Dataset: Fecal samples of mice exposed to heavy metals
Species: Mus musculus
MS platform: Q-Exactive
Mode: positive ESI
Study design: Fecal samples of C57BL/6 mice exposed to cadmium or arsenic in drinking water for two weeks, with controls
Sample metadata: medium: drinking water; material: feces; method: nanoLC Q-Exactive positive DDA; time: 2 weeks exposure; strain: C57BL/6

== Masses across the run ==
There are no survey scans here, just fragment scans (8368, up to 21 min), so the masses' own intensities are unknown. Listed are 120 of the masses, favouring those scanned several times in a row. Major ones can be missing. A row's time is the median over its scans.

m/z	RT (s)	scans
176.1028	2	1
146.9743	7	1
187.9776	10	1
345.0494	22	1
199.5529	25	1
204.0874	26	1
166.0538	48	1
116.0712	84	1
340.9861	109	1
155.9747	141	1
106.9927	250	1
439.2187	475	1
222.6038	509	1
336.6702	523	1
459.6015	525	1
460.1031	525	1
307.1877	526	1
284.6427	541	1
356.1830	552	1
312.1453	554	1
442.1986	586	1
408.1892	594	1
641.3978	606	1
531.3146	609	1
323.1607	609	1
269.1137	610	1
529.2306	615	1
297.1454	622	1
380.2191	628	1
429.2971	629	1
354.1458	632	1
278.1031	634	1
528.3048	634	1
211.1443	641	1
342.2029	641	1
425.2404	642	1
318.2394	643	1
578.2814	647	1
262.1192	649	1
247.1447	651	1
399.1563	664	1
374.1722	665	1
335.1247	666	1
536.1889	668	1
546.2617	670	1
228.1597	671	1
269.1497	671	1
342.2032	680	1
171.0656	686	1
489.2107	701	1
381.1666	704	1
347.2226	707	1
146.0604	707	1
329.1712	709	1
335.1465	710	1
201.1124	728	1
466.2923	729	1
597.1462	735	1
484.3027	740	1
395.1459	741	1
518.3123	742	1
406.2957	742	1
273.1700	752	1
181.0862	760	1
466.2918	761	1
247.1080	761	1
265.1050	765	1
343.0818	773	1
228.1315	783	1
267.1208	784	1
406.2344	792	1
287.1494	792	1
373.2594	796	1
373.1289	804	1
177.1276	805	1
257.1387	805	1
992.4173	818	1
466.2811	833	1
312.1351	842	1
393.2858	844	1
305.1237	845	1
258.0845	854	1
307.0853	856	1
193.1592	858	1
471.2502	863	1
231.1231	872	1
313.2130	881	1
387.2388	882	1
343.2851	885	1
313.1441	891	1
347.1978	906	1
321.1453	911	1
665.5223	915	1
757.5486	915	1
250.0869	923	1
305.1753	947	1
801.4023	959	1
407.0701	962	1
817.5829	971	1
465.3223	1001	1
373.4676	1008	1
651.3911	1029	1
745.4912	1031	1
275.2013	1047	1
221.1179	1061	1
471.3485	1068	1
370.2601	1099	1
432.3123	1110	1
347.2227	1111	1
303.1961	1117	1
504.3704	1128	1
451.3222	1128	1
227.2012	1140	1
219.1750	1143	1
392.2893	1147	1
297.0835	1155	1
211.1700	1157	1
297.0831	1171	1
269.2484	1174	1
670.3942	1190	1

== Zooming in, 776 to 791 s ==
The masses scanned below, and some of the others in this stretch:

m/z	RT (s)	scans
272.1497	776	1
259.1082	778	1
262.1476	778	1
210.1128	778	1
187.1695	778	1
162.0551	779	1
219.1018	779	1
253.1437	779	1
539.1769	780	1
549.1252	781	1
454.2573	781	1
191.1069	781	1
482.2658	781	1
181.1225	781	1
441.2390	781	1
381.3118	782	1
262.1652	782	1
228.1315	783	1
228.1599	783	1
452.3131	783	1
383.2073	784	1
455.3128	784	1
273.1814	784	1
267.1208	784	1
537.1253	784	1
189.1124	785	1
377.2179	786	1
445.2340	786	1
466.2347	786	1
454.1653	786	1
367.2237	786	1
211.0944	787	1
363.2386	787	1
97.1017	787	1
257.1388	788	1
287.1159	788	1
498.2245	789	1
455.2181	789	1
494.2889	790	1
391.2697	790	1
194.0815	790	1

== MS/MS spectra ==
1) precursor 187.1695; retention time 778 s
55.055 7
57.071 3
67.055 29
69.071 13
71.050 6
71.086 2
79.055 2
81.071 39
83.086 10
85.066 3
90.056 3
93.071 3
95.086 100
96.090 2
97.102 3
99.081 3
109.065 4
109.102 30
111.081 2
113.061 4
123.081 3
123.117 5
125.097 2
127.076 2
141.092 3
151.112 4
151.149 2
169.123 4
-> C11H23O2+; most likely C11H22O2 as [M+H]+. No structure assigned.
Peak assignments: 123.117 C9H15+; 109.102 C8H13+; 95.086 C7H11+; 83.086 C6H11+ (C5H12O2 lost); 81.071 C6H9+; 71.050 C4H7O+ (C7H16O lost); 69.071 C5H9+ (C6H14O2 lost); 67.055 C5H7+; 55.055 C4H7+ (C7H16O2 lost)

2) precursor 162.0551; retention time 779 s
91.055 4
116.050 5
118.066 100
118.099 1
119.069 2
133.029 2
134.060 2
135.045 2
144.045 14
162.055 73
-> [M+H]+, C9H7NO2, c1cccc2[nH]cc(C(=O)O)c12, Indole-3-carboxylic acid [level 2].
Peak assignments: 162.055 precursor; 144.045 C9H6NO+ (H2O lost); 134.060 C8H8NO+ (CO lost); 118.066 C8H8N+ (CO2 lost); 116.050 C8H6N+ (CH2O2 lost); 91.055 C7H7+ (C2HNO2 lost)

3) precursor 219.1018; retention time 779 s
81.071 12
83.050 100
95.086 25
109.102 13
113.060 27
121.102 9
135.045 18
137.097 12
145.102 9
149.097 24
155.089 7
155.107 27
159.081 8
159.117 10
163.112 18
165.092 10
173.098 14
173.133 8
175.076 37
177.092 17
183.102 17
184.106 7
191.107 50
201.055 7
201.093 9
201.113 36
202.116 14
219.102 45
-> Ion formula C13H15O3+; adduct and structure open.
Peak assignments: 219.102 precursor; 201.093 C13H13O2+ (H2O lost); 191.107 C12H15O2+ (CO lost); 177.092 C11H13O2+ (C2H2O lost); 175.076 C11H11O2+ (C2H4O lost); 165.092 C10H13O2+ (C3H2O lost); 163.112 C11H15O+ (C2O2 lost); 159.081 C11H11O+ (C2H4O2 lost); 149.097 C10H13O+ (C3H2O2 lost); 145.102 C11H13+ (C2H2O3 lost); 137.097 C9H13O+ (C4H2O2 lost); 135.045 C8H7O2+ (C5H8O lost); 121.102 C9H13+ (C4H2O3 lost); 113.060 C6H9O2+ (C7H6O lost); 95.086 C7H11+ (C6H4O3 lost); 83.050 C5H7O+ (C8H8O2 lost); 81.071 C6H9+ (C7H6O3 lost)

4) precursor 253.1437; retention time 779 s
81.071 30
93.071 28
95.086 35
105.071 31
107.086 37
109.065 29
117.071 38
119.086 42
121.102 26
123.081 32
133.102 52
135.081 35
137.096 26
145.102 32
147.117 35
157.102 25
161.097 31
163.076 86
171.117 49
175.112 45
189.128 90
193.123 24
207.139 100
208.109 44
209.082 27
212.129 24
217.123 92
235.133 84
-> C14H21O4+; most likely C14H20O4 as [M+H]+. No structure assigned.
Peak assignments: 217.123 C14H17O2+ (2 H2O lost); 209.082 C11H13O4+ (C3H8 lost); 207.139 C13H19O2+ (CH2O2 lost); 193.123 C12H17O2+ (C2H4O2 lost); 189.128 C13H17O+ (CH2O2 + H2O lost); 175.112 C12H15O+ (C2H6O3 lost); 171.117 C13H15+; 163.076 C10H11O2+ (C4H10O2 lost); 161.097 C11H13O+ (C3H8O3 lost); 157.102 C12H13+; 147.117 C11H15+ (C3H6O4 lost); 145.102 C11H13+ (C3H8O4 lost); 137.096 C9H13O+ (C5H8O3 lost); 135.081 C9H11O+ (C5H10O3 lost); 133.102 C10H13+ (C4H8O4 lost); 123.081 C8H11O+ (C6H10O3 lost); 121.102 C9H13+ (C5H8O4 lost); 119.086 C9H11+ (C5H10O4 lost); 117.071 C9H9+ (C5H12O4 lost); 109.065 C7H9O+ (C7H12O3 lost); 107.086 C8H11+ (C6H10O4 lost); 105.071 C8H9+ (C6H12O4 lost); 95.086 C7H11+ (C7H10O4 lost); 93.071 C7H9+ (C7H12O4 lost); 81.071 C6H9+ (C8H12O4 lost)

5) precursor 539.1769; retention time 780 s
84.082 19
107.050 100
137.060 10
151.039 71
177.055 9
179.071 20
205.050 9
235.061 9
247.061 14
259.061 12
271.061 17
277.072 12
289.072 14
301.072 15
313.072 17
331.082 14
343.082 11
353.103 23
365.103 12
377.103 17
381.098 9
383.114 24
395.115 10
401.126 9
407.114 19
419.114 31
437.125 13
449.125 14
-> Low-mass fragments fit 107.050 C7H7O+, 84.082 C5H10N+. Possible markers: 84.082 (lysine or pipecolate immonium).

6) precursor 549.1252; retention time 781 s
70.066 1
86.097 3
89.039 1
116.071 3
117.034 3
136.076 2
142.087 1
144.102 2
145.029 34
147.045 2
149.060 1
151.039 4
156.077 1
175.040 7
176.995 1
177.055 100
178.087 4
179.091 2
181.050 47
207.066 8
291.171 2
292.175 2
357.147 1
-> Ion formula probably C25H25O14+.
Peak assignments: 207.066 C11H11O4+; 181.050 C9H9O4+; 177.055 C10H9O3+; 175.040 C10H7O3+; 145.029 C9H5O2+

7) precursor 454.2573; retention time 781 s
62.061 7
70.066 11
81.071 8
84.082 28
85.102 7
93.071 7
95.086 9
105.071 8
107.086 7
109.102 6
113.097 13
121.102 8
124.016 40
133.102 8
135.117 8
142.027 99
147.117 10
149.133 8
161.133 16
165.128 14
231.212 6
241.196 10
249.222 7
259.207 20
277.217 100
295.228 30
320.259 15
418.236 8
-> Low-mass fragments fit 161.133 C12H17+, 149.133 C11H17+, 147.117 C11H15+, 135.117 C10H15+, 133.102 C10H13+, 121.102 C9H13+, 113.097 C7H13O+, 109.102 C8H13+, 107.086 C8H11+, 105.071 C8H9+, 95.086 C7H11+, 93.071 C7H9+, 85.102 C6H13+, 84.082 C5H10N+, 81.071 C6H9+, 70.066 C4H8N+, 62.061 C2H8NO+. Possible markers: 84.082 (lysine or pipecolate immonium). Candidate ion formulas, none certain: C20H41NO8P+, score 0.39.

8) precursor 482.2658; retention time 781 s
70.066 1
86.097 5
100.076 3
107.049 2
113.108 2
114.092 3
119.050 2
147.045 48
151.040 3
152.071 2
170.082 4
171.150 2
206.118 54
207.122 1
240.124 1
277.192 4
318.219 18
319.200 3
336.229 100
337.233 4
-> C27H36N3O5+; most likely C27H35N3O5 as [M+H]+. No structure assigned. Class: Cinnamic acids and derivatives.
Ranked candidates for C27H35N3O5 [M+H]+: CC(=O)NCCCCN(CCCNC(=O)CCc1ccc(O)cc1)C(=O)C=Cc1ccc(O)cc1 (in silico): 16%; not listed: 84%
Peak assignments: 336.229 C18H30N3O3+ (C9H6O2 lost); 318.219 C18H28N3O2+ (C9H8O3 lost); 206.118 C12H16NO2+; 170.082 C8H12NO3+; 147.045 C9H7O2+; 86.097 C5H12N+

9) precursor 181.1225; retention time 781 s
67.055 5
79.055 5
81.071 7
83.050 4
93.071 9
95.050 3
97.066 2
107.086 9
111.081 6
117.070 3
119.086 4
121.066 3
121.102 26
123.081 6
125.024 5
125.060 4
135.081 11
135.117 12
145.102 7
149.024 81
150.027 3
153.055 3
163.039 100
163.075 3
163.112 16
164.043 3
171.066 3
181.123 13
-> Ion formula C11H17O2+; adduct and structure open. Some main peaks are unassigned, so the spectrum may be mixed.

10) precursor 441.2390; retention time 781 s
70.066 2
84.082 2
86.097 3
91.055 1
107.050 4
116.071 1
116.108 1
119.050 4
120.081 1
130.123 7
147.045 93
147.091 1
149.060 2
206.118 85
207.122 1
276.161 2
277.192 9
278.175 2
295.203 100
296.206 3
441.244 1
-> C25H33N2O5+; most likely C25H32N2O5 as [M+H]+. No structure assigned.
Peak assignments: 441.244 precursor; 295.203 C16H27N2O3+ (C9H6O2 lost); 277.192 C16H25N2O2+ (C9H8O3 lost); 206.118 C12H16NO2+; 147.045 C9H7O2+; 130.123 C7H16NO+

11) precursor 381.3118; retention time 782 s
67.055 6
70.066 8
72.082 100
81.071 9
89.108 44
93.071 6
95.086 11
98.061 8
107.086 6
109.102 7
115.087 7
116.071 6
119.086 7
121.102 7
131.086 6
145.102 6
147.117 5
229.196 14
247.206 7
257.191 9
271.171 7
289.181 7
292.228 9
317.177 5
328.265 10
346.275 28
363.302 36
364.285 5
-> C22H41N2O3+; most likely C22H40N2O3 as [M+H]+. No structure assigned.
Ranked candidates for C22H40N2O3 [M+H]+: CCCCCC(O)C=CC1CCC(=O)C1CCCCC(=O)NCCCCN (in silico): 11%; not listed: 89%
Peak assignments: 364.285 C22H38NO3+ (NH3 lost); 363.302 C22H39N2O2+ (H2O lost); 346.275 C22H36NO2+ (H2O + NH3 lost); 328.265 C22H34NO+ (2 H2O + NH3 lost); 292.228 C18H30NO2+ (C4H11NO lost); 247.206 C17H27O+ (C5H14N2O2 lost); 147.117 C11H15+; 145.102 C11H13+; 131.086 C10H11+; 121.102 C9H13+; 119.086 C9H11+; 116.071 C5H10NO2+; 115.087 C5H11N2O+; 109.102 C8H13+; 107.086 C8H11+; 98.061 C5H8NO+; 95.086 C7H11+; 93.071 C7H9+; 89.108 C4H13N2+; 81.071 C6H9+; 72.082 C4H10N+; 70.066 C4H8N+; 67.055 C5H7+

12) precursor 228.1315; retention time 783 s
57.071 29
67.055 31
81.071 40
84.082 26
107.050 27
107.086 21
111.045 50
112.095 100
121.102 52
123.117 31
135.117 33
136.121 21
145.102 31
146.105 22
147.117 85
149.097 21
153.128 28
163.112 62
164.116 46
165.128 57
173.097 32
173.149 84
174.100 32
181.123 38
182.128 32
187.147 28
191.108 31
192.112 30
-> Precursor loses 2 H2O to 192.112, 3 H2O to 174.100, CH2O2 + H2O to 164.116. Low-mass fragments fit 84.082 C5H10N+, 57.071 C4H9+. Possible markers: 84.082 (lysine or pipecolate immonium).

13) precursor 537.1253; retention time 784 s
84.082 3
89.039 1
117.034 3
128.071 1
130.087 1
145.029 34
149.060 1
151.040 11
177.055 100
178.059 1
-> Ion formula probably C24H25O14+.
Peak assignments: 177.055 C10H9O3+; 151.040 C8H7O3+; 145.029 C9H5O2+

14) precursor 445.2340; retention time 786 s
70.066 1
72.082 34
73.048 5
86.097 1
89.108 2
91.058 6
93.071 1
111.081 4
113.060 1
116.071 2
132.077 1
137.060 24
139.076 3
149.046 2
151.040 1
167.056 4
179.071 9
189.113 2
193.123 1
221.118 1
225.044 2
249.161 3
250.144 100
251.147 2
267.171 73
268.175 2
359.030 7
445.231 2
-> Tentatively JBIR-94, COc1cc(CCC(=O)NCCCCNC(=O)CCc2ccc(O)c(OC)c2)ccc1O (C24H32N2O6, [M+H]+). Class: Phenols.
Ranked candidates for C24H32N2O6 [M+H]+: JBIR-94, COc1cc(CCC(=O)NCCCCNC(=O)CCc2ccc(O)c(OC)c2)ccc1O: 68%; not listed: 32%
Peak assignments: 445.231 precursor; 267.171 C14H23N2O3+ (C10H10O3 lost); 250.144 C14H20NO3+ (C10H13NO3 lost); 179.071 C10H11O3+; 137.060 C8H9O2+; 72.082 C4H10N+

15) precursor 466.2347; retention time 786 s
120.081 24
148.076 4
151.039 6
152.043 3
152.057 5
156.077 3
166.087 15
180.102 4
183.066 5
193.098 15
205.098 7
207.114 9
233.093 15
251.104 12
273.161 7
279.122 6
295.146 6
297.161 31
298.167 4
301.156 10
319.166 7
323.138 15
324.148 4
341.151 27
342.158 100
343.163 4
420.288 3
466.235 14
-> Level 4: C26H31N3O5 | [M+H]+.
Peak assignments: 466.235 precursor; 342.158 C19H22N2O4+•; 341.151 C19H21N2O4+ (C7H11NO lost); 319.166 C17H23N2O4+ (C9H9NO lost); 301.156 C17H21N2O3+ (C9H11NO2 lost); 297.161 C18H21N2O2+ (C8H11NO3 lost); 295.146 C18H19N2O2+ (C8H13NO3 lost); 273.161 C16H21N2O2+ (C10H11NO3 lost); 251.104 C12H15N2O4+; 233.093 C12H13N2O3+; 207.114 C11H15N2O2+; 205.098 C11H13N2O2+; 193.098 C10H13N2O2+; 183.066 C9H11O4+; 166.087 C9H12NO2+; 152.057 C4H10NO5+; 151.039 C8H7O3+; 120.081 C8H10N+

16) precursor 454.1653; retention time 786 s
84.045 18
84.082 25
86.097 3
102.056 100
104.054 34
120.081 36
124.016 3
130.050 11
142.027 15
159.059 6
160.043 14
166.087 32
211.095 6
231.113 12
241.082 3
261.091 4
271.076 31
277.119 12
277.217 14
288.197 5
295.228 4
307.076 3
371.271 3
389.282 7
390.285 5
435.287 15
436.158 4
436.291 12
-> C20H28N3O7S+; most likely C20H27N3O7S as [M+H]+. No structure assigned.
Ranked candidates for C20H27N3O7S [M+H]+: CSCCC(NC=O)C(=O)NC(CCC(=O)O)C(=O)NC(Cc1ccccc1)C(=O)O (in silico): 21%; not listed: 79%
Peak assignments: 436.158 C20H26N3O6S+ (H2O lost); 288.197 C18H26NO2+ (C2H2N2O5S lost); 277.119 C14H17N2O4+ (C6H11NO3S lost); 261.091 C10H17N2O4S+ (C10H11NO3 lost); 231.113 C13H15N2O2+; 166.087 C9H12NO2+; 160.043 C6H10NO2S+; 159.059 C6H11N2OS+; 142.027 C6H6O4+•; 130.050 C5H8NO3+; 120.081 C8H10N+; 104.054 C4H10NS+; 102.056 C4H8NO2+; 84.082 C5H10N+; 84.045 C4H6NO+

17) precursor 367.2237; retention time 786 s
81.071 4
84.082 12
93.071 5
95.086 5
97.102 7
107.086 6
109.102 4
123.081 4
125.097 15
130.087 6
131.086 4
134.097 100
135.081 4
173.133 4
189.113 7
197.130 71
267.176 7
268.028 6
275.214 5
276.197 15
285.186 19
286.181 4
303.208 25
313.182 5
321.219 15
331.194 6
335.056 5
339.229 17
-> Ion formula probably C19H31N2O5+.
Peak assignments: 339.229 C18H31N2O4+ (CO lost); 321.219 C18H29N2O3+ (CH2O2 lost); 303.208 C18H27N2O2+ (CH2O2 + H2O lost); 286.181 C18H24NO2+; 276.197 C17H26NO2+ (C2H5NO3 lost); 275.214 C17H27N2O+ (C2H4O4 lost); 197.130 C10H17N2O2+ (C9H14O3 lost); 189.113 C9H17O4+ (C10H14N2O lost); 173.133 C13H17+ (C6H14N2O5 lost); 135.081 C9H11O+; 134.097 C9H12N+; 131.086 C10H11+; 130.087 C6H12NO2+; 125.097 C8H13O+; 107.086 C8H11+; 97.102 C7H13+; 95.086 C7H11+; 93.071 C7H9+; 84.082 C5H10N+

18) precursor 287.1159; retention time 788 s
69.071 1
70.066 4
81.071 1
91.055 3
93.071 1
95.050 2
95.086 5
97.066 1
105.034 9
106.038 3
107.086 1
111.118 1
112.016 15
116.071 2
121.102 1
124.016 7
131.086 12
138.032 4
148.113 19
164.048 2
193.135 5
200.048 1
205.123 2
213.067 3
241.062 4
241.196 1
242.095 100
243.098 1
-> Precursor loses CH3NO to 242.095. Low-mass fragments fit 148.113 C10H14N+, 131.086 C10H11+, 95.086 C7H11+. Candidate ion formulas, none certain: C12H20N2O4P+, score 0.31.

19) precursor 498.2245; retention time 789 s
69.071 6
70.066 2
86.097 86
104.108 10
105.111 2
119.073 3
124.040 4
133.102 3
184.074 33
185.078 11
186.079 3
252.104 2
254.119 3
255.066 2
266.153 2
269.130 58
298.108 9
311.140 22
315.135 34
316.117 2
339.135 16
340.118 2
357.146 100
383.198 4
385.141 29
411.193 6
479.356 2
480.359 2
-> Low-mass fragments fit 104.108 C5H14NO+, 86.097 C5H12N+, 69.071 C5H9+. Candidate ion formulas, none certain: C26H32N3O7+, score 0.44.

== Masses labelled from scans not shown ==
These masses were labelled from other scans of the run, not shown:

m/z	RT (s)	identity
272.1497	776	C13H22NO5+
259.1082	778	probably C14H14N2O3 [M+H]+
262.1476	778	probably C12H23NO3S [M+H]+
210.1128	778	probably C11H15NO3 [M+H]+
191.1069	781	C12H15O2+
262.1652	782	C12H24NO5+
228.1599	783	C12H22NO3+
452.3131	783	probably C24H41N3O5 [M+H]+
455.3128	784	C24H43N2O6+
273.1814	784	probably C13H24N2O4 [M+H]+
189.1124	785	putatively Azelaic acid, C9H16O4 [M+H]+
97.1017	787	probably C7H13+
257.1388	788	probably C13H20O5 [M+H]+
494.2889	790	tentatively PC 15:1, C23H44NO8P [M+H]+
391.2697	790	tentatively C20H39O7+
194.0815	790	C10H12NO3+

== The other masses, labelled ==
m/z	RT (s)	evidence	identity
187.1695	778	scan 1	probably C11H22O2 [M+H]+
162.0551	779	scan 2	putatively Indole-3-carboxylic acid, C9H7NO2 [M+H]+
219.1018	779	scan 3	C13H15O3+
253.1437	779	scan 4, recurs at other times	probably C14H20O4 [M+H]+ (perhaps background, or a peak's tail)
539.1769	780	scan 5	not assigned
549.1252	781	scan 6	tentatively C25H25O14+
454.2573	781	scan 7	not assigned
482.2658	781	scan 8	probably C27H35N3O5 [M+H]+
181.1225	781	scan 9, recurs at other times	probably C11H17O2+ (the spectrum may be mixed) (perhaps background, or a peak's tail)
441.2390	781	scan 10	probably C25H32N2O5 [M+H]+
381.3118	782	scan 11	probably C22H40N2O3 [M+H]+
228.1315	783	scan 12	not assigned
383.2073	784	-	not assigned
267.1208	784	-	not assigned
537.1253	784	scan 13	tentatively C24H25O14+
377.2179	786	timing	probably [2M+H]+ of the molecule that gives 189.1124 (putatively Azelaic acid)
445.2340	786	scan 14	tentatively JBIR-94, C24H32N2O6 [M+H]+
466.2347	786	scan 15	probably C26H31N3O5 [M+H]+
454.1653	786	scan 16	probably C20H27N3O7S [M+H]+
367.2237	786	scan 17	tentatively C19H31N2O5+
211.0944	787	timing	probably [M+Na]+ of the molecule that gives 189.1124 (putatively Azelaic acid)
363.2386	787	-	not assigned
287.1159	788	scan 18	not assigned
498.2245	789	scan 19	not assigned
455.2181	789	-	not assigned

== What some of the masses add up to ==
- At 785 s, 3 masses probably come from one molecule, putatively Azelaic acid (C9H16O4): 189.1124 [M+H]+, 211.0944 [M+Na]+ and 377.2179 [2M+H]+.